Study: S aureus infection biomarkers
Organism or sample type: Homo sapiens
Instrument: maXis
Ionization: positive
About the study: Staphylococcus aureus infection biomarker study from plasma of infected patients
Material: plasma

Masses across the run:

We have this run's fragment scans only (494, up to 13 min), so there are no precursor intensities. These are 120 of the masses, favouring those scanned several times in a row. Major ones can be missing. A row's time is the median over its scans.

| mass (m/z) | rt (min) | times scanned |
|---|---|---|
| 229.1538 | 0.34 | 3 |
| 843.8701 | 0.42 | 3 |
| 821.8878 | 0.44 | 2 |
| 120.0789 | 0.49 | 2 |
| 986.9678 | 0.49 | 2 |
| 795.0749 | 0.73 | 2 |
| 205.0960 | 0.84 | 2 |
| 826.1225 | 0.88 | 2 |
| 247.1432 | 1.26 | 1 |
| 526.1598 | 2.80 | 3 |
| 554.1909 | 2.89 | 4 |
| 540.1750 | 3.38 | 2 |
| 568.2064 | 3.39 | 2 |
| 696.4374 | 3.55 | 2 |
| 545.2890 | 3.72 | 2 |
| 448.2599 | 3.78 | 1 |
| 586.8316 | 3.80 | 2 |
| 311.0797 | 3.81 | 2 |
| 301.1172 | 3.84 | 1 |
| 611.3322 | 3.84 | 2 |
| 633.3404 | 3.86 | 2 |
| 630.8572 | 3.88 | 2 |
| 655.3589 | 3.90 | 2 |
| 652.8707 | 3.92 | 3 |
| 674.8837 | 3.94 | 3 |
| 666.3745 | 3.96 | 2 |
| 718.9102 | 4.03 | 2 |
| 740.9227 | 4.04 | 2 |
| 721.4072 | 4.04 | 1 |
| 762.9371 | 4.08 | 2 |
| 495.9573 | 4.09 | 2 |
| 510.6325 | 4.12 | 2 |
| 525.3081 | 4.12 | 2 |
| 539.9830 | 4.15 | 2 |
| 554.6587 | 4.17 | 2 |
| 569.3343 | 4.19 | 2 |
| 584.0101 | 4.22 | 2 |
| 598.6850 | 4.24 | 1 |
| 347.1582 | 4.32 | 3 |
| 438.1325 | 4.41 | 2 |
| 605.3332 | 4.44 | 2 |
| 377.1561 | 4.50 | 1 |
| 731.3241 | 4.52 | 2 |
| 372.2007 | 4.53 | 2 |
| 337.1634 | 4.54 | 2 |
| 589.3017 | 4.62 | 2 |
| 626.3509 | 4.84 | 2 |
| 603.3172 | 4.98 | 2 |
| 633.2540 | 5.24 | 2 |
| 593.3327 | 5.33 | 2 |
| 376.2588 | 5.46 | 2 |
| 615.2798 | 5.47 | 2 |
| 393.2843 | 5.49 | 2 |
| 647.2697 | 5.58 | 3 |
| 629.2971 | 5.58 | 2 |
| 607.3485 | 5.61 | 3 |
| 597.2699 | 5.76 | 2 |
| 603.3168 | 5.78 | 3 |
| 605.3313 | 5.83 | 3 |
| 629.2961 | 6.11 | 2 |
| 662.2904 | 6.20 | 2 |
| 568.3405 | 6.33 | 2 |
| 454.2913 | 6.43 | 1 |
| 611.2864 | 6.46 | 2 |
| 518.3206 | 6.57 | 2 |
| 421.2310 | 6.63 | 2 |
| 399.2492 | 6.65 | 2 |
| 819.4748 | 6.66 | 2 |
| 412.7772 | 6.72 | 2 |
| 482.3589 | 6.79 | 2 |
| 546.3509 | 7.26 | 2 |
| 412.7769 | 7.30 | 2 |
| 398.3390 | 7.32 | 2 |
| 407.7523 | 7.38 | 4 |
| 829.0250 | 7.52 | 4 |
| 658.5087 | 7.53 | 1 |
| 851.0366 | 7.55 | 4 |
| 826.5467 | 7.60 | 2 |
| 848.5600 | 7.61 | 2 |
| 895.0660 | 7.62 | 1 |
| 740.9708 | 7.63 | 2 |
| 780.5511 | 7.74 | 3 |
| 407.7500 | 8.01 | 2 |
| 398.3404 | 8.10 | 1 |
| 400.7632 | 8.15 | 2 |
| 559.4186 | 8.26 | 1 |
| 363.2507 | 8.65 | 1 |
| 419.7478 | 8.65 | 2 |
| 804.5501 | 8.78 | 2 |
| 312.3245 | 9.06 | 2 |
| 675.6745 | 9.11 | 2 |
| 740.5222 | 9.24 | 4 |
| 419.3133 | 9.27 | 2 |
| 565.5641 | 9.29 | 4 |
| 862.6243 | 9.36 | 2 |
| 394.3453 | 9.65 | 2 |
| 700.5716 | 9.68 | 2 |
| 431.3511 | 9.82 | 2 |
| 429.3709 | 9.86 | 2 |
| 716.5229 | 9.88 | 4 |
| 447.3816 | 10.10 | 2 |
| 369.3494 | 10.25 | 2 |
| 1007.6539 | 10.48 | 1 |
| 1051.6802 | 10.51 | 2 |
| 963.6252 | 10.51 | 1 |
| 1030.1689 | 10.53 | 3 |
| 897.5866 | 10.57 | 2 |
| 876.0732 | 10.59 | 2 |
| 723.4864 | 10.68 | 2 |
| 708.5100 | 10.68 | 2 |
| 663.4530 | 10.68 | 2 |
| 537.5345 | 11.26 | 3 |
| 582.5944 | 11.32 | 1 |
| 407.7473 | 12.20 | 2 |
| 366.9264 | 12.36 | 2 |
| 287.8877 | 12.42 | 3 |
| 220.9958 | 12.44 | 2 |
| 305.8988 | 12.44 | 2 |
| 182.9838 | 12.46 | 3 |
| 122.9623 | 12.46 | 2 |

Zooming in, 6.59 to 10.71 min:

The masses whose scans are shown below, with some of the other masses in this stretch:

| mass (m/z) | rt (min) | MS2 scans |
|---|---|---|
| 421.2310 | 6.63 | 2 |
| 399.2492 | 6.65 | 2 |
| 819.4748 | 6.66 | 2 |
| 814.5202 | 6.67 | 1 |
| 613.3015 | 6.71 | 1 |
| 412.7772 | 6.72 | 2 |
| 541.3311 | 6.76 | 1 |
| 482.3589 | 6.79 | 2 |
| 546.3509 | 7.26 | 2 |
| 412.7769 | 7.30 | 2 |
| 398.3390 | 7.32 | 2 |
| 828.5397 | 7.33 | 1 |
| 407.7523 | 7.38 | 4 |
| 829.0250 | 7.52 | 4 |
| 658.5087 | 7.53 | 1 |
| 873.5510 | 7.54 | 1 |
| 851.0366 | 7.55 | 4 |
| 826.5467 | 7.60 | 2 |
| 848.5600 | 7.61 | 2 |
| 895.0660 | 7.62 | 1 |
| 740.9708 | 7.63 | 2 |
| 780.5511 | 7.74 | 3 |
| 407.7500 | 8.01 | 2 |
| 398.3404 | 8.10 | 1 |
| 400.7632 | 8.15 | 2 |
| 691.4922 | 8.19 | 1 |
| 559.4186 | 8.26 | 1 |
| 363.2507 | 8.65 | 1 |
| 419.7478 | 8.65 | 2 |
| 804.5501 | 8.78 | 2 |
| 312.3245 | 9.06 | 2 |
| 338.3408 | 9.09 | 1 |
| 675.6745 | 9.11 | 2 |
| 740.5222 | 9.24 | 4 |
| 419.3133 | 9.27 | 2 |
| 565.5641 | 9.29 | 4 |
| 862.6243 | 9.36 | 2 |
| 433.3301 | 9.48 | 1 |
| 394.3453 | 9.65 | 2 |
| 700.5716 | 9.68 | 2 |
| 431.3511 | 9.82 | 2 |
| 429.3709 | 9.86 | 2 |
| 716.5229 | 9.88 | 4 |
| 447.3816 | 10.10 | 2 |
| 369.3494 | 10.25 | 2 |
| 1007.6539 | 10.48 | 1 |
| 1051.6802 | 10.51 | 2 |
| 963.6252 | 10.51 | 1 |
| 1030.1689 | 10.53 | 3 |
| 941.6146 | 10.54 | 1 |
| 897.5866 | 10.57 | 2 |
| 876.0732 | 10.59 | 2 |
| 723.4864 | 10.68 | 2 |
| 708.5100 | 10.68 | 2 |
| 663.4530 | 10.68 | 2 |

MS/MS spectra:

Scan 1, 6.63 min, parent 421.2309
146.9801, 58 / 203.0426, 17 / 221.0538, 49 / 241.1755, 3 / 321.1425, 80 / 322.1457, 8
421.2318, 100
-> The ion is C18H39NaO7P+. Confidence 1.00. Likely class: Organic phosphoric acids and derivatives.
Peaks: 146.9801 C2H5NaO4P+; 203.0426 C6H13NaO4P+; 221.0538 C6H15NaO5P+; 241.1755 C12H26NaO3+; 321.1425 C12H27NaO6P+; 421.2318 precursor

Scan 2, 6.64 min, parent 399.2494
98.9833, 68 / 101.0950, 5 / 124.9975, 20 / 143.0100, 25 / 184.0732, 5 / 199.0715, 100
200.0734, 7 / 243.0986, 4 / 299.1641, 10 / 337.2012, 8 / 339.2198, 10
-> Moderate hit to Tri(butoxyethyl)phosphate, CCCCOCCOP(=O)(OCCOCCCC)OCCOCCCC; C18H39O7P as [M+H]+. The formula is firmer than the structure.
Peaks: 143.0100 C2H8O5P+; 199.0715 C6H16O5P+; 243.0986 C8H20O6P+

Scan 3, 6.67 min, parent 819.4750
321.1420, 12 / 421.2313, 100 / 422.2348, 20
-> Appears at about the same time as scan 2, and together they fit one molecule, C18H39O7P, as [M+H]+ there and [2M+Na]+ here. The ion is then C36H78NaO14P2+.

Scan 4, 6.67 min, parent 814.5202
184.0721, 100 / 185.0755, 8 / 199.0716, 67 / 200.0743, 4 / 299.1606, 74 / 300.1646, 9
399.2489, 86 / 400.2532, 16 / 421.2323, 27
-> Comes out with scan 2, and the two masses fit one molecule, C18H39O7P, as [M+H]+ there and [2M+NH4]+ here. Likely Tri(butoxyethyl)phosphate, CCCCOCCOP(=O)(OCCOCCCC)OCCOCCCC (C18H39O7P, [2M+NH4]+). Confidence 0.82. Likely class: Organic phosphoric acids and derivatives. Another ion of the same compound would help confirm this.
Peaks: 184.0721 C5H15NO4P+; 199.0716 C6H16O5P+

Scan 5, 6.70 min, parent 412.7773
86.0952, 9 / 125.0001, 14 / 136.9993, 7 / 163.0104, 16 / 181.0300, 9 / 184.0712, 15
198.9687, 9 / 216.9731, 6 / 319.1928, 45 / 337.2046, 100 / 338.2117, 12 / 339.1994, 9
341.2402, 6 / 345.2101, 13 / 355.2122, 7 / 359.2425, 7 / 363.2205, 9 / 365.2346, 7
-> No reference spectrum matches. No confident formula. Low-mass fragments fit 86.0952 C5H12N+.

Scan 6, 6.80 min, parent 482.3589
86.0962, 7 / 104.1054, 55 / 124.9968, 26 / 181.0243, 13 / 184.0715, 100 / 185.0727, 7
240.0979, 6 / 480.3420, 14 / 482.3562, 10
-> C24H52NO6P, [M+H]+: LPC O-16:0 or an isomer (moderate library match).
Peaks: 104.1054 C5H14NO+; 181.0243 C5H10O5P+; 184.0715 C5H15NO4P+; 240.0979 C8H19NO5P+; 482.3562 precursor

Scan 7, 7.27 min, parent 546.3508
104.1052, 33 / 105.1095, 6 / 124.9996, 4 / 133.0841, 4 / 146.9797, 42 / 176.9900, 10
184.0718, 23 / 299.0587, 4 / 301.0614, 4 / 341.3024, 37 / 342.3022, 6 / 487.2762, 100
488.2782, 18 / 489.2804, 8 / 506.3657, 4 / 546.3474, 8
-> C26H54NO7P, [M+Na]+: LPC 18:0 or an isomer (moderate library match).
Peaks: 104.1052 C5H14NO+; 146.9797 C2H5NaO4P+; 176.9900 C3H7NaO5P+; 341.3024 C21H41O3+; 487.2762 C23H45NaO7P+; 546.3474 precursor

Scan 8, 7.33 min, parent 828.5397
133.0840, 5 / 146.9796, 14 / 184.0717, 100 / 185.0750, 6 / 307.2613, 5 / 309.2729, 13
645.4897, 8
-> Tentative composition C44H79NO11P+. Confidence 0.59.
Peaks: 146.9796 C3HNO6+•; 184.0717 C5H15NO4P+; 307.2613 C20H35O2+
Chance of each structure for C44H78NO11P [M+H]+: CCCCCC=CCC1C(=CC2OC2CCCC(=O)OC(COC(=O)CCCCCCCCCCCCCCC)COP(=O)([O-])OCC[N+](C)(C)C)C(=O)CC1O 0.34; none of these 0.66

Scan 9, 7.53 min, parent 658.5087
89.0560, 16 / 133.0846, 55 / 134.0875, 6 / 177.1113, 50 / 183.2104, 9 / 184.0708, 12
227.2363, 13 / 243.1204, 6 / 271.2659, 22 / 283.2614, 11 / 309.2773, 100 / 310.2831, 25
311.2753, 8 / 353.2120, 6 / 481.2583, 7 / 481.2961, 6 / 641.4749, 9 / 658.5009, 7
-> [M+NH4]+ of C33H68O11; a weak lead is C13-Alcohol-10-ethoxylate, CCCCCCCCCCCCCOCCOCCOCCOCCOCCOCCOCCOCCOCCOCCO or something close to it. Confidence 0.50.
Peaks: 133.0846 C6H13O3+; 177.1113 C8H17O4+; 183.2104 C13H27+; 227.2363 C15H31O+; 243.1204 C12H19O5+; 283.2614 C18H35O2+; 309.2773 C20H37O2+; 641.4749 C33H69O11+; 658.5009 precursor
Chance of each structure for C33H68O11 [M+NH4]+: C13-Alcohol-10-ethoxylate, CCCCCCCCCCCCCOCCOCCOCCOCCOCCOCCOCCOCCOCCOCCO 0.25; CCCCCCCCCCCC(C)OCCOCCOCCOCCOCCOCCOCCOCCOCCOCCO 0.04; CCCCCCCOCCOCCOCCOCCOCC(O)COCCOCCOCCOCCOCCCCCCC 0.04; CCCCCCCOCCOCCOCCOCCOCCOCCOCCOCCOCCOCCOCCCCCC 0.03; none of these 0.64

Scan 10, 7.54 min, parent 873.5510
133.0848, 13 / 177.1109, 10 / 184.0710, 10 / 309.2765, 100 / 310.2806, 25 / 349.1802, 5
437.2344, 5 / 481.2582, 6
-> Tentatively the lipid PI 37:4 (C46H81O13P, [M+H]+). This spectrum alone may not be enough to confirm it. Confidence 0.57.
Peaks: 309.2765 C20H37O2+

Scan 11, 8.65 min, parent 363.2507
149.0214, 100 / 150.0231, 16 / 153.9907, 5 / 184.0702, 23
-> [M+H]+ of C22H34O4; a weak lead is Diheptyl phthalate, CCCCCCCOC(=O)c1ccccc1C(=O)OCCCCCCC or something close to it. Confidence 0.65. Likely class: Benzene and substituted derivatives.
Peaks: 149.0214 C8H5O3+
Chance of each structure for C22H34O4 [M+H]+: Diheptyl phthalate, CCCCCCCOC(=O)c1ccccc1C(=O)OCCCCCCC 0.17; Hexyl octyl phthalate, CCCCCCCCOC(=O)c1ccccc1C(=O)OCCCCCC 0.08; Diisoheptyl phthalate, CC(C)CCCCOC(=O)c1ccccc1C(=O)OCCCCC(C)C 0.07; diheptan-4-yl benzene-1,2-dicarboxylate, CCCC(CCC)OC(=O)c1ccccc1C(=O)OC(CCC)CCC 0.05; 2-tetradecoxycarbonylbenzoic acid, CCCCCCCCCCCCCCOC(=O)c1ccccc1C(=O)O 0.04; none of these 0.59

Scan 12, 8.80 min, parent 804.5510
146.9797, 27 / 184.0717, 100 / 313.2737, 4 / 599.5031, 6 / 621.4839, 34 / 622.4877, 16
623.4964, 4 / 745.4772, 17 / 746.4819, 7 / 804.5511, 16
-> Lipid PC 38:7 (C46H78NO8P, [M+H]+); chains and positions are not fixed. Confidence 0.94.
Peaks: 184.0717 C5H15NO4P+; 745.4772 C43H70O8P+; 804.5511 precursor

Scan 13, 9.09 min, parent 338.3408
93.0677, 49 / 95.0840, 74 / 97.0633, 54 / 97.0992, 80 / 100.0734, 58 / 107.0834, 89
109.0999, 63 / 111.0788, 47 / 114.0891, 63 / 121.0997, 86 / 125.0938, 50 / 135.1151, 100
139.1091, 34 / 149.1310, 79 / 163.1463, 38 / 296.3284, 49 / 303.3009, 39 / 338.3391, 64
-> Tentatively the lipid FA 22:1 amide (C22H43NO, [M+H]+). Confidence 0.51.
Peaks: 95.0840 C7H11+; 97.0633 C6H9O+; 109.0999 C8H13+; 111.0788 C7H11O+; 121.0997 C9H13+; 135.1151 C10H15+; 149.1310 C11H17+; 163.1463 C12H19+; 296.3284 C20H42N+; 303.3009 C22H39+; 338.3391 precursor

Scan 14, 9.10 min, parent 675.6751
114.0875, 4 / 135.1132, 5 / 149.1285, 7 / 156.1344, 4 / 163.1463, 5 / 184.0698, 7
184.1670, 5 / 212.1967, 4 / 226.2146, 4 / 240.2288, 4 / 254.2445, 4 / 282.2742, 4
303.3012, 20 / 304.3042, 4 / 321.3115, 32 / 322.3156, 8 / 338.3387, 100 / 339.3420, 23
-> Appears at about the same time as scan 13, and together they fit one molecule, C22H43NO, as [M+H]+ there and [2M+H]+ here. So this ion is probably C44H87N2O2+.
Peaks: 163.1463 C12H19+; 184.1670 C11H22NO+; 226.2146 C14H28NO+; 240.2288 C15H30NO+; 254.2445 C16H32NO+; 303.3012 C22H39+; 321.3115 C22H41O+; 338.3387 C22H44NO+

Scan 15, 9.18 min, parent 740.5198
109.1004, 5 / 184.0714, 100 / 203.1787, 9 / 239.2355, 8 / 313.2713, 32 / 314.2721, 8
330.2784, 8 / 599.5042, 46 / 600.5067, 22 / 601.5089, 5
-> The ion is C41H75NO8P+. Confidence 1.00.
Peaks: 109.1004 C8H13+; 184.0714 C5H15NO4P+; 203.1787 C15H23+; 239.2355 C16H31O+; 313.2713 C19H37O3+; 330.2784 C22H36NO+

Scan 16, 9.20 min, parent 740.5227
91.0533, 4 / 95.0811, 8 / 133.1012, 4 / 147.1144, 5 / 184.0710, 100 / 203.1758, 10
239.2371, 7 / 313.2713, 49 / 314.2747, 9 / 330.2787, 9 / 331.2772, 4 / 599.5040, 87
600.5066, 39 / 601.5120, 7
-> The ion is C41H75NO8P+. Confidence 1.00.
Peaks: 91.0533 C7H7+; 133.1012 C10H13+; 184.0710 C5H15NO4P+; 313.2713 C19H37O3+; 330.2787 C22H36NO+

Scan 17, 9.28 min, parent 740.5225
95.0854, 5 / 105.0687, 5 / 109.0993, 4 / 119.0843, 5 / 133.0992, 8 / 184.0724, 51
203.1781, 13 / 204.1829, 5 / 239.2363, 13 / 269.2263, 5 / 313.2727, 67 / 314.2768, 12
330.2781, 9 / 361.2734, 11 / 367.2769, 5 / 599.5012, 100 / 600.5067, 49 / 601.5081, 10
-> The ion is C41H75NO8P+. Confidence 1.00.
Peaks: 95.0854 C7H11+; 105.0687 C8H9+; 109.0993 C8H13+; 119.0843 C9H11+; 133.0992 C10H13+; 184.0724 C5H15NO4P+; 203.1781 C15H23+; 239.2363 C16H31O+; 313.2727 C19H37O3+; 330.2781 C22H36NO+; 599.5012 C39H67O4+

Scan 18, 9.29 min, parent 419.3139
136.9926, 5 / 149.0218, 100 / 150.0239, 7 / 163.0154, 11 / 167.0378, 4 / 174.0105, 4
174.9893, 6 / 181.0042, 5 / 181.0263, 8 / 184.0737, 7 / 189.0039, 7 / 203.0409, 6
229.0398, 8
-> The ion is C26H43O4+. Confidence 0.91.
Peaks: 149.0218 C8H5O3+
Chance of each structure for C26H42O4 [M+H]+: Diisononyl phthalate, CC(C)CCCCCCOC(=O)c1ccccc1C(=O)OCCCCCCC(C)C 0.09; Octyl decyl phthalate, CCCCCCCCCCOC(=O)c1ccccc1C(=O)OCCCCCCCC 0.06; Dinonyl phthalate, CCCCCCCCCOC(=O)c1ccccc1C(=O)OCCCCCCCCC 0.05; bis(2-ethylheptyl) benzene-1,2-dicarboxylate, CCCCCC(CC)COC(=O)c1ccccc1C(=O)OCC(CC)CCCCC 0.03; none of these 0.77

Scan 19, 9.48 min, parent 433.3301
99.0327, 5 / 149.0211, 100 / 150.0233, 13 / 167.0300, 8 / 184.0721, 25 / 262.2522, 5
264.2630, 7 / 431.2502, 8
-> Tentative composition C27H45O4+. Confidence 0.80.
Peaks: 149.0211 C8H5O3+
Chance of each structure for C27H44O4 [M+H]+: 2-O-decyl 1-O-nonyl benzene-1,2-dicarboxylate, CCCCCCCCCCOC(=O)c1ccccc1C(=O)OCCCCCCCCC 0.11; none of these 0.89

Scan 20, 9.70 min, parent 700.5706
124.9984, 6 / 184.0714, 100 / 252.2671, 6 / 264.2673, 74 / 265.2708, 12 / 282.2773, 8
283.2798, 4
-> Level 3: HexCer 18:1;O2/16:0 | C40H77NO8 | [M+H]+.
Peaks: 252.2671 C17H34N+; 264.2673 C18H34N+; 282.2773 C18H36NO+

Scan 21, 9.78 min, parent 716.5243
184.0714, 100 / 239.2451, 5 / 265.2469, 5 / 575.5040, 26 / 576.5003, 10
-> The ion is C39H75NO8P+. Confidence 1.00.
Peaks: 184.0714 C5H15NO4P+

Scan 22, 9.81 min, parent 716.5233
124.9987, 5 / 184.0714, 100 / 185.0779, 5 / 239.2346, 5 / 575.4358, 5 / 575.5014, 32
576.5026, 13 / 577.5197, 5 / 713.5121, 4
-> The ion is C39H75NO8P+. Confidence 1.00.
Peaks: 124.9987 C2H6O4P+; 184.0714 C5H15NO4P+; 239.2346 C16H31O+; 575.4358 C32H64O6P+; 575.5014 C37H67O4+

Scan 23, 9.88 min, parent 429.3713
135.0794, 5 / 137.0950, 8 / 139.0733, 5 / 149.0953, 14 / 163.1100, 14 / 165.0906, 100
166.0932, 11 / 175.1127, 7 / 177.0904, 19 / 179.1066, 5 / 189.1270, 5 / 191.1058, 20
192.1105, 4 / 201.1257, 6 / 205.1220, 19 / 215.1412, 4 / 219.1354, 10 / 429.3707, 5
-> The ion is C29H49O2+. Confidence 0.99. Likely class: Prenol lipids.
Peaks: 135.0794 C9H11O+; 137.0950 C9H13O+; 139.0733 C8H11O2+; 149.0953 C10H13O+; 163.1100 C11H15O+; 165.0906 C10H13O2+; 177.0904 C11H13O2+; 189.1270 C13H17O+; 191.1058 C12H15O2+; 201.1257 C14H17O+; 205.1220 C13H17O2+; 215.1412 C15H19O+; 219.1354 C14H19O2+; 429.3707 precursor
Chance of each structure: Cc1c(C)c2c(c(C)c1O)C=CC(C)(CCCC(C)CCCC(C)CCCC(C)C)O2 as [M+H]+ 0.12; Tocopherylquinone, CC1=C(C)C(=O)C(CCC(C)(O)CCCC(C)CCCC(C)CCCC(C)C)=C(C)C1=O as [M+H-H2O]+ 0.09; Cc1c(C)c2c(c(C)c1O)CCC(C)(CCCC(C)CCCC(C)CCCC(C)(C)O)O2 as [M+H-H2O]+ 0.04; 13-hydroxy-alpha-tocopherol, Cc1c(C)c2c(c(C)c1O)CCC(C)(CCCC(C)CCCC(C)CCCC(C)CO)O2 as [M+H-H2O]+ 0.03; none of these 0.72

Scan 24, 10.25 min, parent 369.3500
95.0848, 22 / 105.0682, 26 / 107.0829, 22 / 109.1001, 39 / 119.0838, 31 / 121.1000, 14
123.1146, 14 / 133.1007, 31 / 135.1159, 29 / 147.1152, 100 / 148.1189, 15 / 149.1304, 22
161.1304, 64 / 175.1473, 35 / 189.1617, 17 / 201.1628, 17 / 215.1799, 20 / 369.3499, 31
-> The ion is C27H45+. Confidence 1.00. Likely class: Steroids and steroid derivatives.
Peaks: 95.0848 C7H11+; 105.0682 C8H9+; 109.1001 C8H13+; 119.0838 C9H11+; 121.1000 C9H13+; 133.1007 C10H13+; 135.1159 C10H15+; 147.1152 C11H15+; 149.1304 C11H17+; 161.1304 C12H17+; 175.1473 C13H19+; 189.1617 C14H21+; 201.1628 C15H21+; 369.3499 precursor

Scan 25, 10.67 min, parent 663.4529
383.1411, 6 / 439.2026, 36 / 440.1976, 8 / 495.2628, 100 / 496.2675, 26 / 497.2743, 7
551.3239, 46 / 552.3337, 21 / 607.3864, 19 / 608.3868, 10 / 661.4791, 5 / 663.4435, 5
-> Putatively Tris(2,4-di-tert-butylphenyl)phosphate (C42H63O4P, [M+H]+): CC(C)(C)c1ccc(OP(=O)(Oc2ccc(C(C)(C)C)cc2C(C)(C)C)Oc2ccc(C(C)(C)C)cc2C(C)(C)C)c(C(C)(C)C)c1 No standard was run, so an isomer is possible.
Peaks: 439.2026 C26H32O4P+; 495.2628 C30H40O4P+; 497.2743 C30H42O4P+; 552.3337 C34H49O4P+•; 663.4435 precursor

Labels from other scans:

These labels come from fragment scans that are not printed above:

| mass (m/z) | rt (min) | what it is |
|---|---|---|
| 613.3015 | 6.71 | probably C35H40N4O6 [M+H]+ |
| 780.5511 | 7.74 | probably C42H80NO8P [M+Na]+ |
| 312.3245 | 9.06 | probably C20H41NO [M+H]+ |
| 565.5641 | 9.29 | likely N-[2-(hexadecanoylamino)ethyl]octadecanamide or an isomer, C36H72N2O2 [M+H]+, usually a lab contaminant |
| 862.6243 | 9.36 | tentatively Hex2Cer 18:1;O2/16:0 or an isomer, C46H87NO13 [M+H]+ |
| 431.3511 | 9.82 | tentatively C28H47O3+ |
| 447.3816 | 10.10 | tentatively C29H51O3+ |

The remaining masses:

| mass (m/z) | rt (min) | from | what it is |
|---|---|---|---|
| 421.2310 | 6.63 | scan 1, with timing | probably [M+Na]+ of the molecule that gives 814.5202 (likely Tri(butoxyethyl)phosphate), usually a lab contaminant |
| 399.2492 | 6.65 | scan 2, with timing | probably [M+H]+ of the molecule that gives 814.5202 (likely Tri(butoxyethyl)phosphate), usually a lab contaminant |
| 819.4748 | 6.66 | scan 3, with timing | probably [2M+Na]+ of the molecule that gives 814.5202 (likely Tri(butoxyethyl)phosphate), usually a lab contaminant |
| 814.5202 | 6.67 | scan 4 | likely Tri(butoxyethyl)phosphate, C18H39O7P [2M+NH4]+, usually a lab contaminant |
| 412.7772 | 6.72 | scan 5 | not assigned |
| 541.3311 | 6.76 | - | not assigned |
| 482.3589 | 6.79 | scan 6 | tentatively LPC O-16:0 or an isomer, C24H52NO6P [M+H]+ |
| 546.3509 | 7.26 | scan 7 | tentatively LPC 18:0 or an isomer, C26H54NO7P [M+Na]+ |
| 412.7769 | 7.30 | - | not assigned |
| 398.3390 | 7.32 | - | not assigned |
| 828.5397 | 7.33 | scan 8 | tentatively C44H79NO11P+ |
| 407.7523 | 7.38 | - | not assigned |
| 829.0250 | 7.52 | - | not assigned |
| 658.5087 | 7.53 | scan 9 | tentatively C13-Alcohol-10-ethoxylate or an isomer, C33H68O11 [M+NH4]+, usually a lab contaminant |
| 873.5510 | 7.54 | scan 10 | tentatively PI 37:4, C46H81O13P [M+H]+ |
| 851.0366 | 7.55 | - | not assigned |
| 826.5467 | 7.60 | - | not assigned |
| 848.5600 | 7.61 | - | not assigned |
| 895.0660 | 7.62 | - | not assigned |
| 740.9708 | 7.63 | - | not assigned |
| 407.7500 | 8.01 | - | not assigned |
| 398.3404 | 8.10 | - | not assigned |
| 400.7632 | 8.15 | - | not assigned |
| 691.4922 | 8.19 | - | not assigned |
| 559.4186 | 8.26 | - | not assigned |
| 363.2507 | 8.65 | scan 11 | tentatively Diheptyl phthalate or an isomer, C22H34O4 [M+H]+, usually a lab contaminant |
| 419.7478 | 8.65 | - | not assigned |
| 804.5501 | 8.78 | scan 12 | PC 38:7, C46H78NO8P [M+H]+ |
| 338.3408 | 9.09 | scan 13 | tentatively FA 22:1 amide, C22H43NO [M+H]+, usually a lab contaminant |
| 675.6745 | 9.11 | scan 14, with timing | probably [2M+H]+ of the molecule that gives 338.3408 (tentatively FA 22:1 amide), usually a lab contaminant |
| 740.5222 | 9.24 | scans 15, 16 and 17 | C41H75NO8P+ |
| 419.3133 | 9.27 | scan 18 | C26H43O4+ |
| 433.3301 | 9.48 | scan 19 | tentatively C27H45O4+ |
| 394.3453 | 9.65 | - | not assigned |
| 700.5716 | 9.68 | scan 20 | HexCer 18:1;O2/16:0, C40H77NO8 [M+H]+ |
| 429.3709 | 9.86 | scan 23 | C29H49O2+ |
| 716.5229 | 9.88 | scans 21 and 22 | C39H75NO8P+ |
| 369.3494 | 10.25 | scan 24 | C27H45+ |
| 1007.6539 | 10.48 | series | likely a PEG-type polymer or detergent, in a series with steps of C2H4O |
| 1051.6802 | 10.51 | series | likely a PEG-type polymer or detergent, in a series with steps of C2H4O |
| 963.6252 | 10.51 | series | likely a PEG-type polymer or detergent, in a series with steps of C2H4O |
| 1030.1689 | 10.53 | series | likely a PEG-type polymer or detergent, in a series with steps of C2H4O |
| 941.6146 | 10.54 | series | likely a PEG-type polymer or detergent, in a series with steps of C2H4O |
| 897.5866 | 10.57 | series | likely a PEG-type polymer or detergent, in a series with steps of C2H4O |
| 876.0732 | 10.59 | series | likely a PEG-type polymer or detergent, in a series with steps of C2H4O |
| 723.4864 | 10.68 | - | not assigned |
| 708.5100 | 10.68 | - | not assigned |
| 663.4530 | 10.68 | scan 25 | putatively Tris(2,4-di-tert-butylphenyl)phosphate, C42H63O4P [M+H]+, usually a lab contaminant |

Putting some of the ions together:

- At 6.67 min, 4 masses probably come from one molecule, likely Tri(butoxyethyl)phosphate (C18H39O7P), usually a lab contaminant: 814.5202 [2M+NH4]+, 399.2492 [M+H]+, 421.2310 [M+Na]+ and 819.4748 [2M+Na]+.
- At 9.09 min, 2 masses probably come from one molecule, tentatively FA 22:1 amide (C22H43NO), usually a lab contaminant: 338.3408 [M+H]+ and 675.6745 [2M+H]+.